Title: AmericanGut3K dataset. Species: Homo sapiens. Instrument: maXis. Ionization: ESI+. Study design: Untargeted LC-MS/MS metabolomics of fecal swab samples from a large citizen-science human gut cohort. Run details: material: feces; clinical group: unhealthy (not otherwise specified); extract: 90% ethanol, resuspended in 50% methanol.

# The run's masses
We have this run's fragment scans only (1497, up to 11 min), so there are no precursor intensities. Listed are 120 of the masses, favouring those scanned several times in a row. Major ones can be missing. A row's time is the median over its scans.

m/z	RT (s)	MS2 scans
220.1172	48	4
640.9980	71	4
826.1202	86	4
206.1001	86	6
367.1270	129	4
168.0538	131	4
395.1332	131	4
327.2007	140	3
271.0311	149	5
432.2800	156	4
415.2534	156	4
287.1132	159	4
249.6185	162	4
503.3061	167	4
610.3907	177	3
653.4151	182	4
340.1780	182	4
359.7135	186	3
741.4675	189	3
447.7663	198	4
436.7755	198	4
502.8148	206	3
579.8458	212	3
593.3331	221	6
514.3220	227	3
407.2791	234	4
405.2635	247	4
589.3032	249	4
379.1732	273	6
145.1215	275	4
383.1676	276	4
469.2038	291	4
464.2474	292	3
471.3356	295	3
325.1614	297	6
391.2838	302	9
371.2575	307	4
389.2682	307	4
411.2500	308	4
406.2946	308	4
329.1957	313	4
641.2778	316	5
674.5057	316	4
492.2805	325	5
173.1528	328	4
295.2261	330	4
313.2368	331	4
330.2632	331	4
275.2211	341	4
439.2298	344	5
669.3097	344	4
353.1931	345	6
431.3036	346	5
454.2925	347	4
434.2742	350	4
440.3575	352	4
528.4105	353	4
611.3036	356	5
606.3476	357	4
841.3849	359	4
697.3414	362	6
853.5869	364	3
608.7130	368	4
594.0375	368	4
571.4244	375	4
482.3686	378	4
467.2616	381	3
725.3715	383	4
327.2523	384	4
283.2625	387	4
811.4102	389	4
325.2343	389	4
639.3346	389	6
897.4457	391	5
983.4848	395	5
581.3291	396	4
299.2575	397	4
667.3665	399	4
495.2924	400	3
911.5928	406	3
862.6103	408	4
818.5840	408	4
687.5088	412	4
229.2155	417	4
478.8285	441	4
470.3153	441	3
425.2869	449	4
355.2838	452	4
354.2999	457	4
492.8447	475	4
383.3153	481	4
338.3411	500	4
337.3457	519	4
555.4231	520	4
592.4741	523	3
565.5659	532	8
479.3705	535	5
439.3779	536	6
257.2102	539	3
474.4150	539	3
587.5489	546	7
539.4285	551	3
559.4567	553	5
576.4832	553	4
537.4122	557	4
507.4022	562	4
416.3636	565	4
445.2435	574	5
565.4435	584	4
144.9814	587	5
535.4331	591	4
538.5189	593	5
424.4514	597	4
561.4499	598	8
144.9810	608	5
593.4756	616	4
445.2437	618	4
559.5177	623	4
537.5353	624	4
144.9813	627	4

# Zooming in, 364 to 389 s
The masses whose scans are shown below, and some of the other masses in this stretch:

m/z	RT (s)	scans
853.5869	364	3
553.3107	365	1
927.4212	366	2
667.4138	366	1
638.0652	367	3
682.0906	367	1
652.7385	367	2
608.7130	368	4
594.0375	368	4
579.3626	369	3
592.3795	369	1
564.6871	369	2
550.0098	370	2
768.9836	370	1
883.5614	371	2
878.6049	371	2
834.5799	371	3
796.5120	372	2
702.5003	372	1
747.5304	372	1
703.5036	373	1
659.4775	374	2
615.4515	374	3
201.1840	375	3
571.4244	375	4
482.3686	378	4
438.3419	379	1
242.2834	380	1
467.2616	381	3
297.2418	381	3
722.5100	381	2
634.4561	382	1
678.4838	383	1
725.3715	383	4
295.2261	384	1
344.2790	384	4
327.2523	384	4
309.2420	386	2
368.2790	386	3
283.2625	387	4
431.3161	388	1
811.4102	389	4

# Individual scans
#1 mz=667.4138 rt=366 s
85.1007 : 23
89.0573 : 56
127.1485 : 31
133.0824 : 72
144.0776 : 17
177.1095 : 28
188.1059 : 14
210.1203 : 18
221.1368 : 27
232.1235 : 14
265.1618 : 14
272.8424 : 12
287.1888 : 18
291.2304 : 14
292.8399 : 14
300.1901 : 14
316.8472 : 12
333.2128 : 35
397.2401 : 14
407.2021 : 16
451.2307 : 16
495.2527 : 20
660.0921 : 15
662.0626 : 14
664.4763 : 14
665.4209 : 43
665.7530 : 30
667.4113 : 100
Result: Small ions: 127.1485 C9H19+, 85.1007 C6H13+.

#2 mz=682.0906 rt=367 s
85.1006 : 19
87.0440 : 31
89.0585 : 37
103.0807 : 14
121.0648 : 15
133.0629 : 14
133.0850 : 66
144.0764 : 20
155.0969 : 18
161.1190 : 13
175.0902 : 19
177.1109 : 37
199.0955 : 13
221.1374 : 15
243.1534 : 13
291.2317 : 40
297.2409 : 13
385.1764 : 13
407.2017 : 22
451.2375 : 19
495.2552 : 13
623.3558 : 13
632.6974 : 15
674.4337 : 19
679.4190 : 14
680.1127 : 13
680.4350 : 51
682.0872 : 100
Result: Small ions: 121.0648 C8H9O+, 87.0440 C4H7O2+, 85.1006 C6H13+.

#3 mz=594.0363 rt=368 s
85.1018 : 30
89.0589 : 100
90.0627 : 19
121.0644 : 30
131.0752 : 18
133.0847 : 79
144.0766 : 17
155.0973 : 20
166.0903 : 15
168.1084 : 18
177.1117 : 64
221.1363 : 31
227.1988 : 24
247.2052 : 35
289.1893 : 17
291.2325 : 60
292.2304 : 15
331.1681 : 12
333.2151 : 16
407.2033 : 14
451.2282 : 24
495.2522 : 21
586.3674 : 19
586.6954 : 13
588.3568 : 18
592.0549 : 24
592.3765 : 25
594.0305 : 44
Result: Small ions: 89.0589 C4H9O2+, 85.1018 C6H13+.

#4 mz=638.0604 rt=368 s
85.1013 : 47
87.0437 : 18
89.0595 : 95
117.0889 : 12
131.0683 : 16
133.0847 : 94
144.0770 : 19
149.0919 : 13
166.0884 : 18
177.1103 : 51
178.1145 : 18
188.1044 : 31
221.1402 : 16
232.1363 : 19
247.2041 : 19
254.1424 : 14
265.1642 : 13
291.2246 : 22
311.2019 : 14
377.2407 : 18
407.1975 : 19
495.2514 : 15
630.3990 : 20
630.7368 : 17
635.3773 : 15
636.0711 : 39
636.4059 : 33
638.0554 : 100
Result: Small ions: 89.0595 C4H9O2+, 87.0437 C4H7O2+, 85.1013 C6H13+.

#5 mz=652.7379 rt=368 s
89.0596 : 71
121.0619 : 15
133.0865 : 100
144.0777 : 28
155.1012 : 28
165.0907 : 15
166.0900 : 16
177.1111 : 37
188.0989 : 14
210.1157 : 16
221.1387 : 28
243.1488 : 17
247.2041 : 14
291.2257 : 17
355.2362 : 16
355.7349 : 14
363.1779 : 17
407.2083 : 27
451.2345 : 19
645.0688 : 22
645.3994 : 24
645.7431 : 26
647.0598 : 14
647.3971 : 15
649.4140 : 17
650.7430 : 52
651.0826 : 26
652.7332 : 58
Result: Small ions: 133.0865 C6H13O3+, 89.0596 C4H9O2+.

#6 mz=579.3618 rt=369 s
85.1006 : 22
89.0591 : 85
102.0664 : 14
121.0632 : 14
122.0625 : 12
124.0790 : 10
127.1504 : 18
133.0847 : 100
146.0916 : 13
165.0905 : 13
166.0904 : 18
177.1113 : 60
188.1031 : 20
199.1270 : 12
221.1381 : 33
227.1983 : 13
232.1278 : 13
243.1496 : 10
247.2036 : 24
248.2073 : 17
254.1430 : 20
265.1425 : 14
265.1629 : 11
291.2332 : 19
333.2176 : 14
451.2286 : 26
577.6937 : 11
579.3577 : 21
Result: Small ions: 146.0916 C5H12N3O2+, 89.0591 C4H9O2+, 85.1006 C6H13+.

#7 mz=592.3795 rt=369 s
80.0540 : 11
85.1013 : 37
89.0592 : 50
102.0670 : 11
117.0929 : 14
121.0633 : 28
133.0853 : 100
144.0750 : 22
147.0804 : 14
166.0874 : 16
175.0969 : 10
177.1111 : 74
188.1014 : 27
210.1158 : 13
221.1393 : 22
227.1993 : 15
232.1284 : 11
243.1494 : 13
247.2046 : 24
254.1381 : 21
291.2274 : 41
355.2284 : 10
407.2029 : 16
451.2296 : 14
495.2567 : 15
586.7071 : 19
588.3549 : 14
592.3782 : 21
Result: Small ions: 89.0592 C4H9O2+, 85.1013 C6H13+.

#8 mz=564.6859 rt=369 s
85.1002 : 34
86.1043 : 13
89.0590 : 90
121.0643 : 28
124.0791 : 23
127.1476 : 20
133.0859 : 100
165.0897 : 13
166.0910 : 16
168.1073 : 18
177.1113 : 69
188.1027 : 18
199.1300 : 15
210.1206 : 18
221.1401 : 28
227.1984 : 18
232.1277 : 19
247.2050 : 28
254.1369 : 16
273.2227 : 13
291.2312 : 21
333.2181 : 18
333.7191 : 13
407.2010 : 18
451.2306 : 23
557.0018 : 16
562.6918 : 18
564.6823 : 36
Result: Small ions: 127.1476 C9H19+, 89.0590 C4H9O2+, 85.1002 C6H13+.

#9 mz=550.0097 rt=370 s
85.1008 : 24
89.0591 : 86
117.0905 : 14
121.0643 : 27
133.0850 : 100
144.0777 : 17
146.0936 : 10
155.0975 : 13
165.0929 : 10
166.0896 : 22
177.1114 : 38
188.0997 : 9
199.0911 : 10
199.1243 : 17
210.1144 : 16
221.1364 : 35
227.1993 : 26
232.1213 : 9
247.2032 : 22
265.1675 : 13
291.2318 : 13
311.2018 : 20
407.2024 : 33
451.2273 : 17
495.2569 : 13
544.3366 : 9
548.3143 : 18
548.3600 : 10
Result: Small ions: 89.0591 C4H9O2+, 85.1008 C6H13+.

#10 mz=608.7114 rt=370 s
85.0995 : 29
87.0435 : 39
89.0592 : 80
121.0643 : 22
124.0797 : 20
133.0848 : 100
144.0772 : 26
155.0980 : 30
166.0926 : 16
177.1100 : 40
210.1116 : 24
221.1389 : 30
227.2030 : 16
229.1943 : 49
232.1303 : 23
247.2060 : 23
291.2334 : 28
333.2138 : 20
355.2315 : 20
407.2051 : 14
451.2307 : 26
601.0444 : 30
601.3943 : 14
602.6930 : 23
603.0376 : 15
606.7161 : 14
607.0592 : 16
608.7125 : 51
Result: Small ions: 89.0592 C4H9O2+, 87.0435 C4H7O2+.

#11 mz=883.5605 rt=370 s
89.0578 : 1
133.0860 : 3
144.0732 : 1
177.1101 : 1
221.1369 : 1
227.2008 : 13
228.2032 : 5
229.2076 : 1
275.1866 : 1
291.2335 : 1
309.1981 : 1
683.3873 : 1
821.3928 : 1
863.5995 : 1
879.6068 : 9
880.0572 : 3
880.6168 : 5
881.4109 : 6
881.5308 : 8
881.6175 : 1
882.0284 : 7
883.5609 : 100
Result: Fragment formulas: 227.2008 C14H27O2+, 221.1369 C10H21O5+, 133.0860 C6H13O3+. Tentatively CCCCCCCCCCCC(=O)OCCOCCOCCOCCOCCOCCOCCOCCOCCOCCOCCOCCOCCOCCOCCO or a related isomer (C42H84O17, [M+Na]+).

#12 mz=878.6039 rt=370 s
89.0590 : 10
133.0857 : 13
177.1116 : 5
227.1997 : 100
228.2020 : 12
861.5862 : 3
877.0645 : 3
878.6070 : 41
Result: Elutes with scan 11, and the two masses fit one molecule, C42H84O17, as [M+Na]+ there and [M+NH4]+ here. Assigned ions: 227.1997 C14H27O2+, 133.0857 C6H13O3+, 89.0590 C4H9O2+. [M+NH4]+ of C42H84O17; probably CCCCCCCCCCCC(=O)OCCOCCOCCOCCOCCOCCOCCOCCOCCOCCOCCOCCOCCOCCOCCO or a near isomer. Likely class: Fatty Acyls.

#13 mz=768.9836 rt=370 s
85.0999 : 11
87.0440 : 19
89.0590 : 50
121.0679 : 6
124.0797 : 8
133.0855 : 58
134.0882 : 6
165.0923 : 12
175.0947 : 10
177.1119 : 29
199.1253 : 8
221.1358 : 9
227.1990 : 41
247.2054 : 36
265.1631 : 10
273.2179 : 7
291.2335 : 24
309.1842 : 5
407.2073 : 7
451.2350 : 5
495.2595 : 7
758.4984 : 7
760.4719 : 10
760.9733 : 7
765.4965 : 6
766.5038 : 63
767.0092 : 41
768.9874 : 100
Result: Small ions: 89.0590 C4H9O2+, 87.0440 C4H7O2+.

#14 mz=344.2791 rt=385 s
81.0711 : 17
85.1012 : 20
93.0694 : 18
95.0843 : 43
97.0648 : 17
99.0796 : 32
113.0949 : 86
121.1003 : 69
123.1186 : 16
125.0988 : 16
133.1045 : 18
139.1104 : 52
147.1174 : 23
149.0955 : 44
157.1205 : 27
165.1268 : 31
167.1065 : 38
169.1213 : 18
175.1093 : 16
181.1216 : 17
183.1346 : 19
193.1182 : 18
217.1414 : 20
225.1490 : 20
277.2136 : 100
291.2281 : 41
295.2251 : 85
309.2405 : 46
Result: Mass differences fit H2O + NH3 to 309.2405. Assigned product ions: 295.2251 C18H31O3+, 113.0949 C7H13O+. C19H38NO4+; most likely C19H34O4 as [M+NH4]+. No structure assigned. Likely class: Fatty Acyls.

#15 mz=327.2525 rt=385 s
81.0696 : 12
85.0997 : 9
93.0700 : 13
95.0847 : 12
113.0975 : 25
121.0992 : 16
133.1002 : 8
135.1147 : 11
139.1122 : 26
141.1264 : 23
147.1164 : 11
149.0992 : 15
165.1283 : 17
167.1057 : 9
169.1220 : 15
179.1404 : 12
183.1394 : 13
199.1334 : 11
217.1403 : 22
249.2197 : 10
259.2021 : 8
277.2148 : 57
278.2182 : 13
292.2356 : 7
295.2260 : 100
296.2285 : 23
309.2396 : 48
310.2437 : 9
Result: Elutes with scan 14, and the two masses fit one molecule, C19H34O4, as [M+NH4]+ there and [M+H]+ here. The ion is then C19H35O4+.

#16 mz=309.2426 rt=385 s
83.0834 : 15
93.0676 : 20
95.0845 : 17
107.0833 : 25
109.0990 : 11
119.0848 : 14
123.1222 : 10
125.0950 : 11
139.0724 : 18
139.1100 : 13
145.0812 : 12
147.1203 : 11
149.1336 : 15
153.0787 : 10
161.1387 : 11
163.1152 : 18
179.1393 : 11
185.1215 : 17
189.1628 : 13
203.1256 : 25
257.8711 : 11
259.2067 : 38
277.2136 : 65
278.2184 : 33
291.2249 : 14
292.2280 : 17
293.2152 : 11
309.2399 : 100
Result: Elutes with scan 14, and together they fit one molecule, C19H34O4, as [M+NH4]+ there and [M+H-H2O]+ here. The ion is then C19H33O3+.

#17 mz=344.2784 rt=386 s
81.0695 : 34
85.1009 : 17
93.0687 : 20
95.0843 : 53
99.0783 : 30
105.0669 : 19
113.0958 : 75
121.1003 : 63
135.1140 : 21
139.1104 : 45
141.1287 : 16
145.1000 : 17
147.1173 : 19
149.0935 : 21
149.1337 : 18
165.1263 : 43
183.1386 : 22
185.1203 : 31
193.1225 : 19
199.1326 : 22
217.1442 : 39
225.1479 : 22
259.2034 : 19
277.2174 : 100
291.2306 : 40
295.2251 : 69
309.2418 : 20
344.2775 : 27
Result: Assigned product ions: 295.2251 C18H31O3+, 277.2174 C18H29O2+, 121.1003 C9H13+, 113.0958 C7H13O+. C19H38NO4+; most likely C19H34O4 as [M+NH4]+. No structure assigned. Likely class: Fatty Acyls.

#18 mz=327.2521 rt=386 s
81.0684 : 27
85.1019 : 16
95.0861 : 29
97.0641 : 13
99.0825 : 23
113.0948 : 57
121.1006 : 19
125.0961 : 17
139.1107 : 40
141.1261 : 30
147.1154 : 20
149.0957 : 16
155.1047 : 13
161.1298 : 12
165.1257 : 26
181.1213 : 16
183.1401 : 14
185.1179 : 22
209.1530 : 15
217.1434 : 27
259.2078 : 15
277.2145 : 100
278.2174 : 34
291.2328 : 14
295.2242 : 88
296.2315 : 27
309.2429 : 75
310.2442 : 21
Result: Elutes with scan 14, and the two masses fit one molecule, C19H34O4, as [M+NH4]+ there and [M+H]+ here. That would make the ion C19H35O4+.

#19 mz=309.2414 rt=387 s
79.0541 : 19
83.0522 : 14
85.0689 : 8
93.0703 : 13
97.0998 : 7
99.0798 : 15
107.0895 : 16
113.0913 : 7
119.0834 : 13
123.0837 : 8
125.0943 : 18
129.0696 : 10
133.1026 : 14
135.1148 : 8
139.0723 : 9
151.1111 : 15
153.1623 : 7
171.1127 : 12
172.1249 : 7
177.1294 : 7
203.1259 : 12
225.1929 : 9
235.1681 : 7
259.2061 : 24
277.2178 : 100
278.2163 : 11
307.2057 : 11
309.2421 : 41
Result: Appears at about the same time as scan 14, and the two masses fit one molecule, C19H34O4, as [M+NH4]+ there and [M+H-H2O]+ here. So this ion is probably C19H33O3+.

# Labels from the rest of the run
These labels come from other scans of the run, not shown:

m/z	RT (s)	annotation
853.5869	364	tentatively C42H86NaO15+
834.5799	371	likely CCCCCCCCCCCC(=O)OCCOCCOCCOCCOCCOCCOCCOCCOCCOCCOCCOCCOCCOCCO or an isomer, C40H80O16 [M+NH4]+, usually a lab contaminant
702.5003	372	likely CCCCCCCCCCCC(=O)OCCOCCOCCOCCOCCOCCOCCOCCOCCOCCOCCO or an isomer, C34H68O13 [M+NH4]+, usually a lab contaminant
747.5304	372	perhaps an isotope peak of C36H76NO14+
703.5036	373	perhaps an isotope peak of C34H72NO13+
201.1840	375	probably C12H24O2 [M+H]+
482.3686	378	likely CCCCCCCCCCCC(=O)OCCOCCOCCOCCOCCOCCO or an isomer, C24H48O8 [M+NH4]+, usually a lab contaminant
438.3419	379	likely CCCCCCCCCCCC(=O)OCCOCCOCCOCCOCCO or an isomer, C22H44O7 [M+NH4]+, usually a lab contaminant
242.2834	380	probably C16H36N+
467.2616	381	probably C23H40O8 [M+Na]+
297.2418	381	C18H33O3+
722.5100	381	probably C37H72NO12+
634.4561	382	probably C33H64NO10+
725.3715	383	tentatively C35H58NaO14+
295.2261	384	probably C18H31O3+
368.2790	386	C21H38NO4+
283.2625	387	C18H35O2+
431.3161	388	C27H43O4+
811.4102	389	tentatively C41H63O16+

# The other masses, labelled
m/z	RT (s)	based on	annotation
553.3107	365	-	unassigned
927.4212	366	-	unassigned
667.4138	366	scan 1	unassigned
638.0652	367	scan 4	unassigned
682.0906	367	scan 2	unassigned
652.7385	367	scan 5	unassigned
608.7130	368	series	probably a PEG-type polymer or detergent, in a series with steps of C2H4O
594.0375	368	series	probably a PEG-type polymer or detergent, in a series with steps of C2H4O
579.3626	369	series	probably a PEG-type polymer or detergent, in a series with steps of C2H4O
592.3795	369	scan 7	unassigned
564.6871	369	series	probably a PEG-type polymer or detergent, in a series with steps of C2H4O
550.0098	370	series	probably a PEG-type polymer or detergent, in a series with steps of C2H4O
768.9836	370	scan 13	unassigned
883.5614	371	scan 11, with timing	probably [M+Na]+ of the molecule that gives 878.6049 (C42H84O17), usually a lab contaminant
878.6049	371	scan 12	likely CCCCCCCCCCCC(=O)OCCOCCOCCOCCOCCOCCOCCOCCOCCOCCOCCOCCOCCOCCOCCO or an isomer, C42H84O17 [M+NH4]+, usually a lab contaminant
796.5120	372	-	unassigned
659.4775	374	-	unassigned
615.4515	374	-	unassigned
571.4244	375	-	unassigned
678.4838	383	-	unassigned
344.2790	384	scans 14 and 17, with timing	probably [M+NH4]+ of the molecule that gives 327.2523 (C19H34O4)
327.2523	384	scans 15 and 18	probably C19H34O4 [M+H]+
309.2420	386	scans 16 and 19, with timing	probably [M+H-H2O]+ of the molecule that gives 327.2523 (C19H34O4)

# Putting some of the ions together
- At 371 s, 2 masses probably come from one molecule, likely CCCCCCCCCCCC(=O)OCCOCCOCCOCCOCCOCCOCCOCCOCCOCCOCCOCCOCCOCCOCCO or an isomer (C42H84O17), usually a lab contaminant: 878.6049 [M+NH4]+ and 883.5614 [M+Na]+.
- At 384 s, 3 masses probably come from one molecule, C19H34O4: 327.2523 [M+H]+, 344.2790 [M+NH4]+ and 309.2420 [M+H-H2O]+.